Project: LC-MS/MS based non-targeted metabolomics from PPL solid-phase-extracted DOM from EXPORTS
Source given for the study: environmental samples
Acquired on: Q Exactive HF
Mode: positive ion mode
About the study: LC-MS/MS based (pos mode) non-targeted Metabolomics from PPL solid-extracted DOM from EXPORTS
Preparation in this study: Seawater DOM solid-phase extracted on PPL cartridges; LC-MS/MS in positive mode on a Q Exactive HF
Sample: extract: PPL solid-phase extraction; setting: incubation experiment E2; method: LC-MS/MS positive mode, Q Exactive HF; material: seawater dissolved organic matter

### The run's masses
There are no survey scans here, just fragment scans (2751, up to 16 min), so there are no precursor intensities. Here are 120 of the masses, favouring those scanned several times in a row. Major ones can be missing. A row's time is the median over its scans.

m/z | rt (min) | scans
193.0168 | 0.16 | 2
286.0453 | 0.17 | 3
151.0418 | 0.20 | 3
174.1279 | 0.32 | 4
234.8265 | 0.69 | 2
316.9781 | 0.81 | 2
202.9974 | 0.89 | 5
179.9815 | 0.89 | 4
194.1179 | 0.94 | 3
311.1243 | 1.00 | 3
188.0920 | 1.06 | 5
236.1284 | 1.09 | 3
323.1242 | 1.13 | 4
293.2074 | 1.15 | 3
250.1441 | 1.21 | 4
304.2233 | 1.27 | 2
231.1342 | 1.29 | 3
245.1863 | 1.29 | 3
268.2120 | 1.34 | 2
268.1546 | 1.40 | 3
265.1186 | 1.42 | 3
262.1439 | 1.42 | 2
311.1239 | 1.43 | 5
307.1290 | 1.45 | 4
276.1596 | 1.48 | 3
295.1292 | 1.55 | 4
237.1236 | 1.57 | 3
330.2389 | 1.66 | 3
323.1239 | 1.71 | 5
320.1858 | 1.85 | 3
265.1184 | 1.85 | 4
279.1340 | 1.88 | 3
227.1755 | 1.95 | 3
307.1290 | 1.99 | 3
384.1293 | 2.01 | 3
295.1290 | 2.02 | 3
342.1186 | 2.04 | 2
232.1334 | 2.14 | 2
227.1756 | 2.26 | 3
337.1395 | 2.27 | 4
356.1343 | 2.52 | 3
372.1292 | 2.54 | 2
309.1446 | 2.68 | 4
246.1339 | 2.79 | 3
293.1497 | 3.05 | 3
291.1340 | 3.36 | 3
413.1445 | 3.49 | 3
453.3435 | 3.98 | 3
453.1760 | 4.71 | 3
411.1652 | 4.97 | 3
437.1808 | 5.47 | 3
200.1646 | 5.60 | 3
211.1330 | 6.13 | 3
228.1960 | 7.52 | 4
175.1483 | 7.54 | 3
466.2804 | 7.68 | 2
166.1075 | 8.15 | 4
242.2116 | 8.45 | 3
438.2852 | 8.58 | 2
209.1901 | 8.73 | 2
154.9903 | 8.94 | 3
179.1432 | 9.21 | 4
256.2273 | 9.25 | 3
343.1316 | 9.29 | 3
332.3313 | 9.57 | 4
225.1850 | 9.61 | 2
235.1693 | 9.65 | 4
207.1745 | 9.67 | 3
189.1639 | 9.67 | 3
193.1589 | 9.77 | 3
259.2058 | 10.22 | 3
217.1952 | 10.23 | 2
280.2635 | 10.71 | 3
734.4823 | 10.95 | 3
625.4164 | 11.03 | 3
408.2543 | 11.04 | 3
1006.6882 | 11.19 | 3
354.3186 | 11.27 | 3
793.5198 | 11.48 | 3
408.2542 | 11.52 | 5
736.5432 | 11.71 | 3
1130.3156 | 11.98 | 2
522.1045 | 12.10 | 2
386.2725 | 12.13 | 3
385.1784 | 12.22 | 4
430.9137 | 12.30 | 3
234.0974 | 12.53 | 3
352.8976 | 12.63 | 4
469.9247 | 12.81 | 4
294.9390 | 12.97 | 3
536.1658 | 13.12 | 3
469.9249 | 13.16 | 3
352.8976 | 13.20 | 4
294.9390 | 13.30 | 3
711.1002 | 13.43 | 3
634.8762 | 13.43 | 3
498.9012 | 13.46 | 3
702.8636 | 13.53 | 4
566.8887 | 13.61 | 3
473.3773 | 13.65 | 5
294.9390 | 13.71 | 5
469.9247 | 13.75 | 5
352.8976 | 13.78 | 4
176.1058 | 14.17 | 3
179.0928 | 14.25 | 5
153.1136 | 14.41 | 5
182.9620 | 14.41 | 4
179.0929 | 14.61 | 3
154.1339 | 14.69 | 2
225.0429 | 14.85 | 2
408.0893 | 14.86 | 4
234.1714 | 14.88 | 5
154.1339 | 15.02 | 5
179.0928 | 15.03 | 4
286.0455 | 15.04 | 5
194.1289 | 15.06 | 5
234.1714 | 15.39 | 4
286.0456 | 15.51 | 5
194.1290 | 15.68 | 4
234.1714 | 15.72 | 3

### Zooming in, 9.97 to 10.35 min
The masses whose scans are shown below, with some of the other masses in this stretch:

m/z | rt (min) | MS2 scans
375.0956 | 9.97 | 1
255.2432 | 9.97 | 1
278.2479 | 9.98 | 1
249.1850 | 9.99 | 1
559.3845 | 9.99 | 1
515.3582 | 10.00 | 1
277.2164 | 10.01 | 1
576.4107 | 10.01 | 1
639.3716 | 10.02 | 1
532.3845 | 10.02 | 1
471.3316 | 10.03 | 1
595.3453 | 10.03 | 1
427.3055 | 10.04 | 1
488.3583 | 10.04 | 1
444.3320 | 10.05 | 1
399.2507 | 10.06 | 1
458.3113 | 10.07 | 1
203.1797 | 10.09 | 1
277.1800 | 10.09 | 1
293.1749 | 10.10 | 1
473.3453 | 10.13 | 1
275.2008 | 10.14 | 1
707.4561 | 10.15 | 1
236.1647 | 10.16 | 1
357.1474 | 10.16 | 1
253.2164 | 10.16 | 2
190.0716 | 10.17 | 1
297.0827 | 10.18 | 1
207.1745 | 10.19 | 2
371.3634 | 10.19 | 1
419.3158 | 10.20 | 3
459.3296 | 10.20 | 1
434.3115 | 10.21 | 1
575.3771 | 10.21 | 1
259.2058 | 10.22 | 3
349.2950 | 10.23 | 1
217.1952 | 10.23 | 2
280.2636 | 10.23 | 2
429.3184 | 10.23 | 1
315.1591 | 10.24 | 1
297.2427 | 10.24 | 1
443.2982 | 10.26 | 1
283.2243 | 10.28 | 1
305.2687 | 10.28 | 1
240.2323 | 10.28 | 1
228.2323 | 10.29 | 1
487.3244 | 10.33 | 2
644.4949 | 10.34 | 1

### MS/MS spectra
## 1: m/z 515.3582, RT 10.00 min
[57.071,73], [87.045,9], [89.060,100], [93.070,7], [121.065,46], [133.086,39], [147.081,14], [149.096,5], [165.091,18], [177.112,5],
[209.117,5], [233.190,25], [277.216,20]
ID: [M+H]+ of C28H50O8, probably CC(C)(C)CC(C)(C)c1ccc(OCCOCCOCCOCCOCCOCCOCCO)cc1. Estimated probability 0.72. Likely class: Benzene and substituted derivatives.
Peak formulas, by exact mass:
m/z 277.216 C18H29O2+ from *CCOCCOc1ccc(C(C)(C)CC(C)(C)C)cc1
m/z 233.190 C16H25O+ from *CCOc1ccc(C(C)(C)CC(C)(C)C)cc1
m/z 209.117 C12H17O3+
m/z 165.091 C10H13O2+
m/z 149.096 C10H13O+
m/z 147.081 C10H11O+
m/z 121.065 C8H9O+
m/z 93.070 C7H9+
m/z 87.045 C4H7O2+
m/z 57.071 C4H9+ from *C(C)(C)C
Chance of each structure for C28H50O8 [M+H]+:
72% CC(C)(C)CC(C)(C)c1ccc(OCCOCCOCCOCCOCCOCCOCCO)cc1
28% something else

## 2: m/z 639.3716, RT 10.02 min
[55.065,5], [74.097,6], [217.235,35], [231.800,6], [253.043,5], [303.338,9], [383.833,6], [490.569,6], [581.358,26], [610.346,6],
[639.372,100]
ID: Composition C32H56NaO11+; not identified further. Another ion of the same compound would help confirm this.

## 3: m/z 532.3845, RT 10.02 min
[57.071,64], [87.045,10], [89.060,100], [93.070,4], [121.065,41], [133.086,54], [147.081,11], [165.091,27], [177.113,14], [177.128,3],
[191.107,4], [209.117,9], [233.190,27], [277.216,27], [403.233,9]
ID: Comes out with scan 1, and the two masses fit one molecule, C28H50O8, as [M+H]+ there and [M+NH4]+ here. [M+NH4]+ of C28H50O8, probably CC(C)(C)CC(C)(C)c1ccc(OCCOCCOCCOCCOCCOCCOCCO)cc1. Estimated probability 0.78. Likely class: Benzene and substituted derivatives.
Peak formulas, by exact mass:
m/z 403.233 C20H35O8+ from *c1ccc(OCCOCCOCCOCCOCCOCCOCCO)cc1
m/z 233.190 C16H25O+ from *CCOc1ccc(C(C)(C)CC(C)(C)C)cc1
m/z 191.107 C12H15O2+
m/z 165.091 C10H13O2+
m/z 147.081 C10H11O+
m/z 121.065 C8H9O+
m/z 93.070 C7H9+
m/z 87.045 C4H7O2+
m/z 57.071 C4H9+ from *C(C)(C)C
Chance of each structure for C28H50O8 [M+NH4]+:
78% CC(C)(C)CC(C)(C)c1ccc(OCCOCCOCCOCCOCCOCCOCCO)cc1
22% something else

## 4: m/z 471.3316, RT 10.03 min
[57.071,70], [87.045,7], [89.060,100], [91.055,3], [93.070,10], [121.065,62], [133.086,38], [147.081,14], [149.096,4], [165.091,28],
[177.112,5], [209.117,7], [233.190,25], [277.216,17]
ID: [M+H]+ of C26H46O7, probably CC(C)(C)CC(C)(C)c1ccc(OCCOCCOCCOCCOCCOCCO)cc1. Estimated probability 0.77. Likely class: Benzene and substituted derivatives.
Peak formulas, by exact mass:
m/z 277.216 C18H29O2+ from *CCOCCOc1ccc(C(C)(C)CC(C)(C)C)cc1
m/z 233.190 C16H25O+ from *CCOc1ccc(C(C)(C)CC(C)(C)C)cc1
m/z 209.117 C12H17O3+
m/z 165.091 C10H13O2+
m/z 147.081 C10H11O+
m/z 121.065 C8H9O+
m/z 93.070 C7H9+
m/z 87.045 C4H7O2+
m/z 57.071 C4H9+ from *C(C)(C)C
Chance of each structure for C26H46O7 [M+H]+:
77% CC(C)(C)CC(C)(C)c1ccc(OCCOCCOCCOCCOCCOCCO)cc1
23% something else

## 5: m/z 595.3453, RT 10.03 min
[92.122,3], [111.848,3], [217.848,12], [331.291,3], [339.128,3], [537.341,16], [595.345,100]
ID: Tentative composition C30H52NaO10+.

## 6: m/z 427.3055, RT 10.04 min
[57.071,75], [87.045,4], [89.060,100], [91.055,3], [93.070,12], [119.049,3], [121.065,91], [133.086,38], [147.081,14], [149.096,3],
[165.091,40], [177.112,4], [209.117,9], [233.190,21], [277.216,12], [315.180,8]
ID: [M+H]+ of C24H42O6; best candidate, uncertain: CC(C)(C)CC(C)(C)c1ccc(OCCOCCOCCOCCOCCO)cc1. Estimated probability 0.69.
Peak formulas, by exact mass:
m/z 277.216 C18H29O2+
m/z 233.190 C16H25O+
m/z 209.117 C12H17O3+
m/z 165.091 C10H13O2+
m/z 147.081 C10H11O+
m/z 121.065 C8H9O+
m/z 93.070 C7H9+
m/z 57.071 C4H9+
Chance of each structure for C24H42O6 [M+H]+:
69% CC(C)(C)CC(C)(C)c1ccc(OCCOCCOCCOCCOCCO)cc1
31% something else

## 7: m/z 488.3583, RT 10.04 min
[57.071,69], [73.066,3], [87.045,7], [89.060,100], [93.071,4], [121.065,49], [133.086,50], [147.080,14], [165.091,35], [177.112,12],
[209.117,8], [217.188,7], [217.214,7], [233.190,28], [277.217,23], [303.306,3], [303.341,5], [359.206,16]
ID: Appears at about the same time as scan 4, and the two masses fit one molecule, C26H46O7, as [M+H]+ there and [M+NH4]+ here. [M+NH4]+ of C26H46O7, probably CC(C)(C)CC(C)(C)c1ccc(OCCOCCOCCOCCOCCOCCO)cc1. Estimated probability 0.77. Likely class: Benzene and substituted derivatives.
Peak formulas, by exact mass:
m/z 233.190 C16H25O+ from *CCOc1ccc(C(C)(C)CC(C)(C)C)cc1
m/z 209.117 C12H17O3+
m/z 165.091 C10H13O2+
m/z 147.080 C10H11O+
m/z 121.065 C8H9O+
m/z 93.071 C7H9+
m/z 87.045 C4H7O2+
m/z 57.071 C4H9+ from *C(C)(C)C
Chance of each structure for C26H46O7 [M+NH4]+:
77% CC(C)(C)CC(C)(C)c1ccc(OCCOCCOCCOCCOCCOCCO)cc1
23% something else

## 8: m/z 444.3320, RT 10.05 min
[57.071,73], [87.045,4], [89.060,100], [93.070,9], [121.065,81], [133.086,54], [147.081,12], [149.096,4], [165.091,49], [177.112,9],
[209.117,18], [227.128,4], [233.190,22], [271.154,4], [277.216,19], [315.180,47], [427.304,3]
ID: Comes out with scan 6, and together they fit one molecule, C24H42O6, as [M+H]+ there and [M+NH4]+ here. [M+NH4]+ of C24H42O6, probably CC(C)(C)CC(C)(C)c1ccc(OCCOCCOCCOCCOCCO)cc1. Estimated probability 0.77. Likely class: Benzene and substituted derivatives.
Peak formulas, by exact mass:
m/z 315.180 C16H27O6+ from *c1ccc(OCCOCCOCCOCCOCCO)cc1
m/z 271.154 C14H23O5+
m/z 233.190 C16H25O+ from *CCOc1ccc(C(C)(C)CC(C)(C)C)cc1
m/z 209.117 C12H17O3+
m/z 165.091 C10H13O2+
m/z 147.081 C10H11O+
m/z 121.065 C8H9O+
m/z 93.070 C7H9+
m/z 87.045 C4H7O2+
m/z 57.071 C4H9+ from *C(C)(C)C
Chance of each structure for C24H42O6 [M+NH4]+:
77% CC(C)(C)CC(C)(C)c1ccc(OCCOCCOCCOCCOCCO)cc1
23% something else

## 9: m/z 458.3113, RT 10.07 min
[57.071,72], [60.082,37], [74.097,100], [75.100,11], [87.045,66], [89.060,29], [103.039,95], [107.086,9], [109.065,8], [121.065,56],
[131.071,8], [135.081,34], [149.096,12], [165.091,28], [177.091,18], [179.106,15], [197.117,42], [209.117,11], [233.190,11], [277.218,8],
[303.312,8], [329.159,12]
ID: Tentative composition C24H44NO7+. Estimated probability 0.78.
Peak formulas, by exact mass:
m/z 277.218 C18H29O2+
m/z 209.117 C12H17O3+
m/z 197.117 C11H17O3+
m/z 177.091 C11H13O2+
m/z 165.091 C10H13O2+
m/z 149.096 C10H13O+
m/z 135.081 C9H11O+
m/z 131.071 C6H11O3+
m/z 121.065 C8H9O+
m/z 109.065 C7H9O+
m/z 107.086 C8H11+
m/z 103.039 C4H7O3+
m/z 87.045 C4H7O2+
m/z 57.071 C4H9+

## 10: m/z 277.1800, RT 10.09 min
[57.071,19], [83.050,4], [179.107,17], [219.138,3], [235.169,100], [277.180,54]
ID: Tentatively (2,6-ditert-butyl-4-formylphenyl) acetate, CC(=O)Oc1c(C(C)(C)C)cc(C=O)cc1C(C)(C)C or a related isomer (C17H24O3, [M+H]+). Estimated probability 0.51.
Peak formulas, by exact mass:
m/z 277.180 precursor
m/z 235.169 C15H23O2+ (loss of C2H2O)
m/z 179.107 C11H15O2+ (loss of C6H10O)
m/z 83.050 C5H7O+
m/z 57.071 C4H9+
Chance of each structure for C17H24O3 [M+H]+:
38% (2,6-ditert-butyl-4-formylphenyl) acetate, CC(=O)Oc1c(C(C)(C)C)cc(C=O)cc1C(C)(C)C
5% (2,4-ditert-butyl-6-formylphenyl) acetate, CC(=O)Oc1c(C=O)cc(C(C)(C)C)cc1C(C)(C)C
3% (3,6-ditert-butyl-2-formylphenyl) acetate, CC(=O)Oc1c(C(C)(C)C)ccc(C(C)(C)C)c1C=O
3% CC(=O)OC=C1C=C(C(C)(C)C)C(=O)C(C(C)(C)C)=C1
51% something else

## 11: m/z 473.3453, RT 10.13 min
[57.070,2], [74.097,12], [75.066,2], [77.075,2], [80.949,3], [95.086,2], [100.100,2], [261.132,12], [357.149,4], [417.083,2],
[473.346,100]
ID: By mass alone: 95.086 C7H11+, 74.097 C4H12N+, 57.070 C4H9+. No formula scored well. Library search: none.

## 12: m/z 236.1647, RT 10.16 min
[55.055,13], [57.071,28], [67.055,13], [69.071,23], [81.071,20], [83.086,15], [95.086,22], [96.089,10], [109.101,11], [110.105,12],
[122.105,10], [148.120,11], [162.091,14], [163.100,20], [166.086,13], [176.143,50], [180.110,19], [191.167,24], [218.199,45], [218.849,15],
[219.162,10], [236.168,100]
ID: Losses from the precursor: C2H4O2 to 176.143. By mass alone: 109.101 C8H13+, 95.086 C7H11+, 83.086 C6H11+, 81.071 C6H9+, 67.055 C5H7+. No formula scored well. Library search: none.

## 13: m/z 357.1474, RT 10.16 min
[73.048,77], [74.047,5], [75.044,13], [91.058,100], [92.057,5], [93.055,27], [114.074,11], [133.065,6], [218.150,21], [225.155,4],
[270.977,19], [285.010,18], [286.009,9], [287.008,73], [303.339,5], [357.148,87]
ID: By mass alone: 133.065 C9H9O+, 93.055 C3H9O3+, 75.044 C3H7O2+. No formula scored well. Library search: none.

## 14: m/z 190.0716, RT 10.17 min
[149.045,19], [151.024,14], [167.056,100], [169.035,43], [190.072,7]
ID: Likely siloxane background ion. Estimated probability 0.95.

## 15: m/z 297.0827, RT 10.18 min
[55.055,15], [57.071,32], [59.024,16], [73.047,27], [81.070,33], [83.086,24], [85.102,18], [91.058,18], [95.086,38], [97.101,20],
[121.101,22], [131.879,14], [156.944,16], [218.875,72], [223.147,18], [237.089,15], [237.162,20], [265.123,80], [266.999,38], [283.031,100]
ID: By mass alone: 95.086 C7H11+, 83.086 C6H11+, 81.070 C6H9+, 57.071 C4H9+. No formula scored well. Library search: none.

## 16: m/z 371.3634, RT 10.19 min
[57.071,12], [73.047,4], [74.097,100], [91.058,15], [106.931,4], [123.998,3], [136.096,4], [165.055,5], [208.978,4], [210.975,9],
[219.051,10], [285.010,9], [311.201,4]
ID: Tentative composition C22H47N2O2+. Estimated probability 0.78.
Peak formulas, by exact mass:
m/z 74.097 C4H12N+
m/z 57.071 C4H9+

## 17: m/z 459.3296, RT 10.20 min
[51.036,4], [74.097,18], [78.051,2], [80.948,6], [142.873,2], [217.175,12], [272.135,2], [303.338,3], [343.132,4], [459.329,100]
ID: Tentative composition C23H48NaO7+. Another ion of the same compound would help confirm this.

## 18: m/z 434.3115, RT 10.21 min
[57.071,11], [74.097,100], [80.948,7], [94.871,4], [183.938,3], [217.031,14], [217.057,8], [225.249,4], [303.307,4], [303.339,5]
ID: Tentative composition C22H44NO7+. This scan alone may not settle the call. Estimated probability 0.87.
Peak formulas, by exact mass:
m/z 74.097 C4H12N+
m/z 57.071 C4H9+

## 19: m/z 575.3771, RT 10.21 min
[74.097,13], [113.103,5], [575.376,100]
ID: Composition C28H56NaO10+; not identified further. Another ion of the same compound would help confirm this.

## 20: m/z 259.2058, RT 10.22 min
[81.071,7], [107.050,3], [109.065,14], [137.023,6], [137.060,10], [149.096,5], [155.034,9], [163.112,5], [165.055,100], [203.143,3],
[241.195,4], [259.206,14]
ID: Tentative composition C18H27O+. Much of the strong signal is not assigned to this ion.

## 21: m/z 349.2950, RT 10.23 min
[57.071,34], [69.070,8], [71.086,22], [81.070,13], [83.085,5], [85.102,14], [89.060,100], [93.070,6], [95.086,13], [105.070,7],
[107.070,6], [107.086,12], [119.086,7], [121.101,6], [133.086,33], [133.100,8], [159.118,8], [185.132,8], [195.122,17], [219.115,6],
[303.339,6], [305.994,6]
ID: Tentatively 2-[2-[2-(2-undecoxyethoxy)ethoxy]ethoxy]ethanol, CCCCCCCCCCCOCCOCCOCCOCCO or a related isomer (C19H40O5, [M+H]+). Estimated probability 0.50. Likely class: Organooxygen compounds.
Peak formulas, by exact mass:
m/z 159.118 C12H15+
m/z 121.101 C9H13+
m/z 119.086 C9H11+
m/z 107.086 C8H11+
m/z 107.070 C4H11O3+
m/z 105.070 C8H9+
m/z 95.086 C7H11+
m/z 93.070 C7H9+
m/z 85.102 C6H13+
m/z 83.085 C6H11+
m/z 81.070 C6H9+
m/z 71.086 C5H11+
m/z 69.070 C5H9+
m/z 57.071 C4H9+
Chance of each structure for C19H40O5 [M+H]+:
43% 2-[2-[2-(2-undecoxyethoxy)ethoxy]ethoxy]ethanol, CCCCCCCCCCCOCCOCCOCCOCCO
57% something else

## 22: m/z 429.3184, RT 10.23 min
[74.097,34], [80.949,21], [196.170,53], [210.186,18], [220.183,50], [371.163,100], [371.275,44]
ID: Tentative composition C22H46NaO6+. Another ion of the same compound would help confirm this.

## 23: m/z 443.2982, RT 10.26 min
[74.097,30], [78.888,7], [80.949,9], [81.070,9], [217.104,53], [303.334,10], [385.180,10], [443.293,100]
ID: By mass alone: 81.070 C6H9+, 74.097 C4H12N+. No formula scored well. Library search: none.

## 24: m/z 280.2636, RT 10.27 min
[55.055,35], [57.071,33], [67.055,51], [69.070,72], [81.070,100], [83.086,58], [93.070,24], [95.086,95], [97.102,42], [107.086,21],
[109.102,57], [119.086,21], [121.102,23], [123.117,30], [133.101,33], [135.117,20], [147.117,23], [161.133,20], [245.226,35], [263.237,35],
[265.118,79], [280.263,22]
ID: Tentatively the lipid FA 18:2 amide (C18H33NO, [M+H]+). Estimated probability 0.66.
Peak formulas, by exact mass:
m/z 280.263 precursor
m/z 263.237 C18H31O+ (loss of NH3)
m/z 147.117 C11H15+
m/z 135.117 C10H15+
m/z 133.101 C10H13+
m/z 123.117 C9H15+
m/z 121.102 C9H13+
m/z 119.086 C9H11+
m/z 109.102 C8H13+
m/z 107.086 C8H11+
m/z 97.102 C7H13+
m/z 95.086 C7H11+
m/z 93.070 C7H9+
m/z 83.086 C6H11+
m/z 81.070 C6H9+
m/z 69.070 C5H9+
m/z 67.055 C5H7+
m/z 57.071 C4H9+
m/z 55.055 C4H7+

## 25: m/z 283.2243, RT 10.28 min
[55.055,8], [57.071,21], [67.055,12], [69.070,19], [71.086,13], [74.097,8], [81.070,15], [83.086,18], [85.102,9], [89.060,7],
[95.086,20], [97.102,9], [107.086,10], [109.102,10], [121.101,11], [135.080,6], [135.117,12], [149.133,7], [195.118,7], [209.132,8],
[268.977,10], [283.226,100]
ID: Tentatively 2-(2-undecoxyethoxy)ethanol, CCCCCCCCCCCOCCOCCO or a related isomer (C15H32O3, [M+Na]+). Estimated probability 0.65. Likely class: Organooxygen compounds. Another ion of the same compound would help confirm this.
Peak formulas, by exact mass:
m/z 283.226 precursor
m/z 149.133 C11H17+
m/z 135.117 C10H15+
m/z 121.101 C9H13+
m/z 109.102 C8H13+
m/z 107.086 C8H11+
m/z 97.102 C7H13+
m/z 95.086 C7H11+
m/z 85.102 C6H13+
m/z 83.086 C6H11+
m/z 81.070 C6H9+
m/z 71.086 C5H11+
m/z 69.070 C5H9+
m/z 67.055 C5H7+
m/z 57.071 C4H9+
m/z 55.055 C4H7+

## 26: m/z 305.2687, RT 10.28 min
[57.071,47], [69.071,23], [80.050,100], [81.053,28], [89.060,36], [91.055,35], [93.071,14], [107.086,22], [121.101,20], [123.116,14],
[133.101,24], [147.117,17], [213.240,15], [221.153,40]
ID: Composition C17H37O4+; not identified further. Estimated probability 0.98. Likely class: Organooxygen compounds. This scan alone may not settle the call.
Peak formulas, by exact mass:
m/z 147.117 C11H15+
m/z 133.101 C10H13+
m/z 123.116 C9H15+
m/z 121.101 C9H13+
m/z 107.086 C8H11+
m/z 93.071 C7H9+
m/z 91.055 C7H7+
m/z 69.071 C5H9+
m/z 57.071 C4H9+

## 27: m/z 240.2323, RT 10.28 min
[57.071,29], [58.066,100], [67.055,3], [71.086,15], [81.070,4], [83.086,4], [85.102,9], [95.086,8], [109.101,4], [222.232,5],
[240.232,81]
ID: Ion C15H30NO+, likely [M+H]+ of C15H29NO; structure open. Estimated probability 0.78.
Peak formulas, by exact mass:
m/z 240.232 precursor
m/z 95.086 C7H11+
m/z 85.102 C6H13+
m/z 71.086 C5H11+
m/z 58.066 C3H8N+
m/z 57.071 C4H9+

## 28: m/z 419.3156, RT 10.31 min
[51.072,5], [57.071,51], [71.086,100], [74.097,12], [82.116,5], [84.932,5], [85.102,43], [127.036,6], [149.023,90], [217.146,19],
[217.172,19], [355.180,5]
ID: Ion C26H43O4+, likely [M+H]+ of C26H42O4; structure open. Estimated probability 0.95.
Peak formulas, by exact mass:
m/z 149.023 C8H5O3+
m/z 85.102 C6H13+
m/z 71.086 C5H11+
m/z 57.071 C4H9+

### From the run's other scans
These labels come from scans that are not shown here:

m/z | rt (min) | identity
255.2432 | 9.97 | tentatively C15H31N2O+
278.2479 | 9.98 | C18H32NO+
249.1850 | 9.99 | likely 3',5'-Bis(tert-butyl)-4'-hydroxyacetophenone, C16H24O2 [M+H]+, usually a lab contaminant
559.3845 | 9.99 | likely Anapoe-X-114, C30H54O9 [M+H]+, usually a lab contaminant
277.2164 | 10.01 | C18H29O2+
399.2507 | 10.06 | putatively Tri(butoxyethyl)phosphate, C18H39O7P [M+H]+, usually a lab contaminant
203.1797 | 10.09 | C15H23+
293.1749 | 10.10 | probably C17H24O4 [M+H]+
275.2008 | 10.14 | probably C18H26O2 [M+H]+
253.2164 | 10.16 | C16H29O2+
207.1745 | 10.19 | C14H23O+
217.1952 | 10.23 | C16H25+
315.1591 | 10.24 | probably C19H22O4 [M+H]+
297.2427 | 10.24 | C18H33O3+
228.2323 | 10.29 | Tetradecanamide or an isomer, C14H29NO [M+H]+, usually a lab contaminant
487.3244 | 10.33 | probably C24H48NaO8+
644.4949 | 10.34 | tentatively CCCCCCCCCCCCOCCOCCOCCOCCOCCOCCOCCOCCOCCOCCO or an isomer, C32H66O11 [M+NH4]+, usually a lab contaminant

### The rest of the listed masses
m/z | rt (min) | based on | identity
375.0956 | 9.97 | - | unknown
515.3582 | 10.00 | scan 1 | likely CC(C)(C)CC(C)(C)c1ccc(OCCOCCOCCOCCOCCOCCOCCO)cc1, C28H50O8 [M+H]+, usually a lab contaminant
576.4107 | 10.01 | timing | probably [M+NH4]+ of the molecule that gives 559.3845 (likely Anapoe-X-114), usually a lab contaminant
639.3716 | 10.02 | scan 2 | probably C32H56NaO11+
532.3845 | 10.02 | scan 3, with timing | probably [M+NH4]+ of the molecule that gives 515.3582 (C28H50O8), usually a lab contaminant
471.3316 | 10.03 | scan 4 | likely CC(C)(C)CC(C)(C)c1ccc(OCCOCCOCCOCCOCCOCCO)cc1, C26H46O7 [M+H]+, usually a lab contaminant
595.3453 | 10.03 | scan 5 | tentatively C30H52NaO10+
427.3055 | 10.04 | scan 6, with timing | probably [M+H]+ of the molecule that gives 444.3320 (likely CC(C)(C)CC(C)(C)c1ccc(OCCOCCOCCOCCOCCO)cc1), usually a lab contaminant
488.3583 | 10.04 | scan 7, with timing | probably [M+NH4]+ of the molecule that gives 471.3316 (C26H46O7), usually a lab contaminant
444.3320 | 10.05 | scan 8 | likely CC(C)(C)CC(C)(C)c1ccc(OCCOCCOCCOCCOCCO)cc1, C24H42O6 [M+NH4]+, usually a lab contaminant
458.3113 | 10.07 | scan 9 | tentatively C24H44NO7+
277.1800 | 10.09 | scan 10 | tentatively (2,6-ditert-butyl-4-formylphenyl) acetate or an isomer, C17H24O3 [M+H]+, usually a lab contaminant
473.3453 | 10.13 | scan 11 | unknown
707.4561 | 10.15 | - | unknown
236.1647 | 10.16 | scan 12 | unknown
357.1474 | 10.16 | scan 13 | unknown
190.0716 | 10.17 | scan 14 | probably a siloxane background ion
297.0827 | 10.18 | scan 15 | unknown
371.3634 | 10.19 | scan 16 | tentatively C22H47N2O2+
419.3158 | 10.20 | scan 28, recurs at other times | probably C26H42O4 [M+H]+ (perhaps background, or a peak's tail)
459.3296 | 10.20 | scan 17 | tentatively C23H48NaO7+
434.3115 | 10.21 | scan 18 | tentatively C22H44NO7+
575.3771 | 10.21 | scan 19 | probably C28H56NaO10+
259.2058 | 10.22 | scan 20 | tentatively C18H27O+ (the spectrum may be mixed)
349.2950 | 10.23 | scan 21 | tentatively 2-[2-[2-(2-undecoxyethoxy)ethoxy]ethoxy]ethanol or an isomer, C19H40O5 [M+H]+, usually a lab contaminant
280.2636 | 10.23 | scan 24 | tentatively FA 18:2 amide, C18H33NO [M+H]+
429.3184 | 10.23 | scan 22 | tentatively C22H46NaO6+
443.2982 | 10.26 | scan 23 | unknown
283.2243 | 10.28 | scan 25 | tentatively 2-(2-undecoxyethoxy)ethanol or an isomer, C15H32O3 [M+Na]+, usually a lab contaminant
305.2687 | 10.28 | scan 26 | probably C17H37O4+
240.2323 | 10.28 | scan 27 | probably C15H29NO [M+H]+

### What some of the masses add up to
- At 9.99 min, 2 masses probably come from one molecule, likely Anapoe-X-114 (C30H54O9), usually a lab contaminant: 559.3845 [M+H]+ and 576.4107 [M+NH4]+.
- At 10.00 min, 2 masses probably come from one molecule, likely CC(C)(C)CC(C)(C)c1ccc(OCCOCCOCCOCCOCCOCCOCCO)cc1 (C28H50O8), usually a lab contaminant: 515.3582 [M+H]+ and 532.3845 [M+NH4]+.
- At 10.03 min, 2 masses probably come from one molecule, likely CC(C)(C)CC(C)(C)c1ccc(OCCOCCOCCOCCOCCOCCO)cc1 (C26H46O7), usually a lab contaminant: 471.3316 [M+H]+ and 488.3583 [M+NH4]+.
- At 10.05 min, 2 masses probably come from one molecule, likely CC(C)(C)CC(C)(C)c1ccc(OCCOCCOCCOCCOCCO)cc1 (C24H42O6), usually a lab contaminant: 444.3320 [M+NH4]+ and 427.3055 [M+H]+.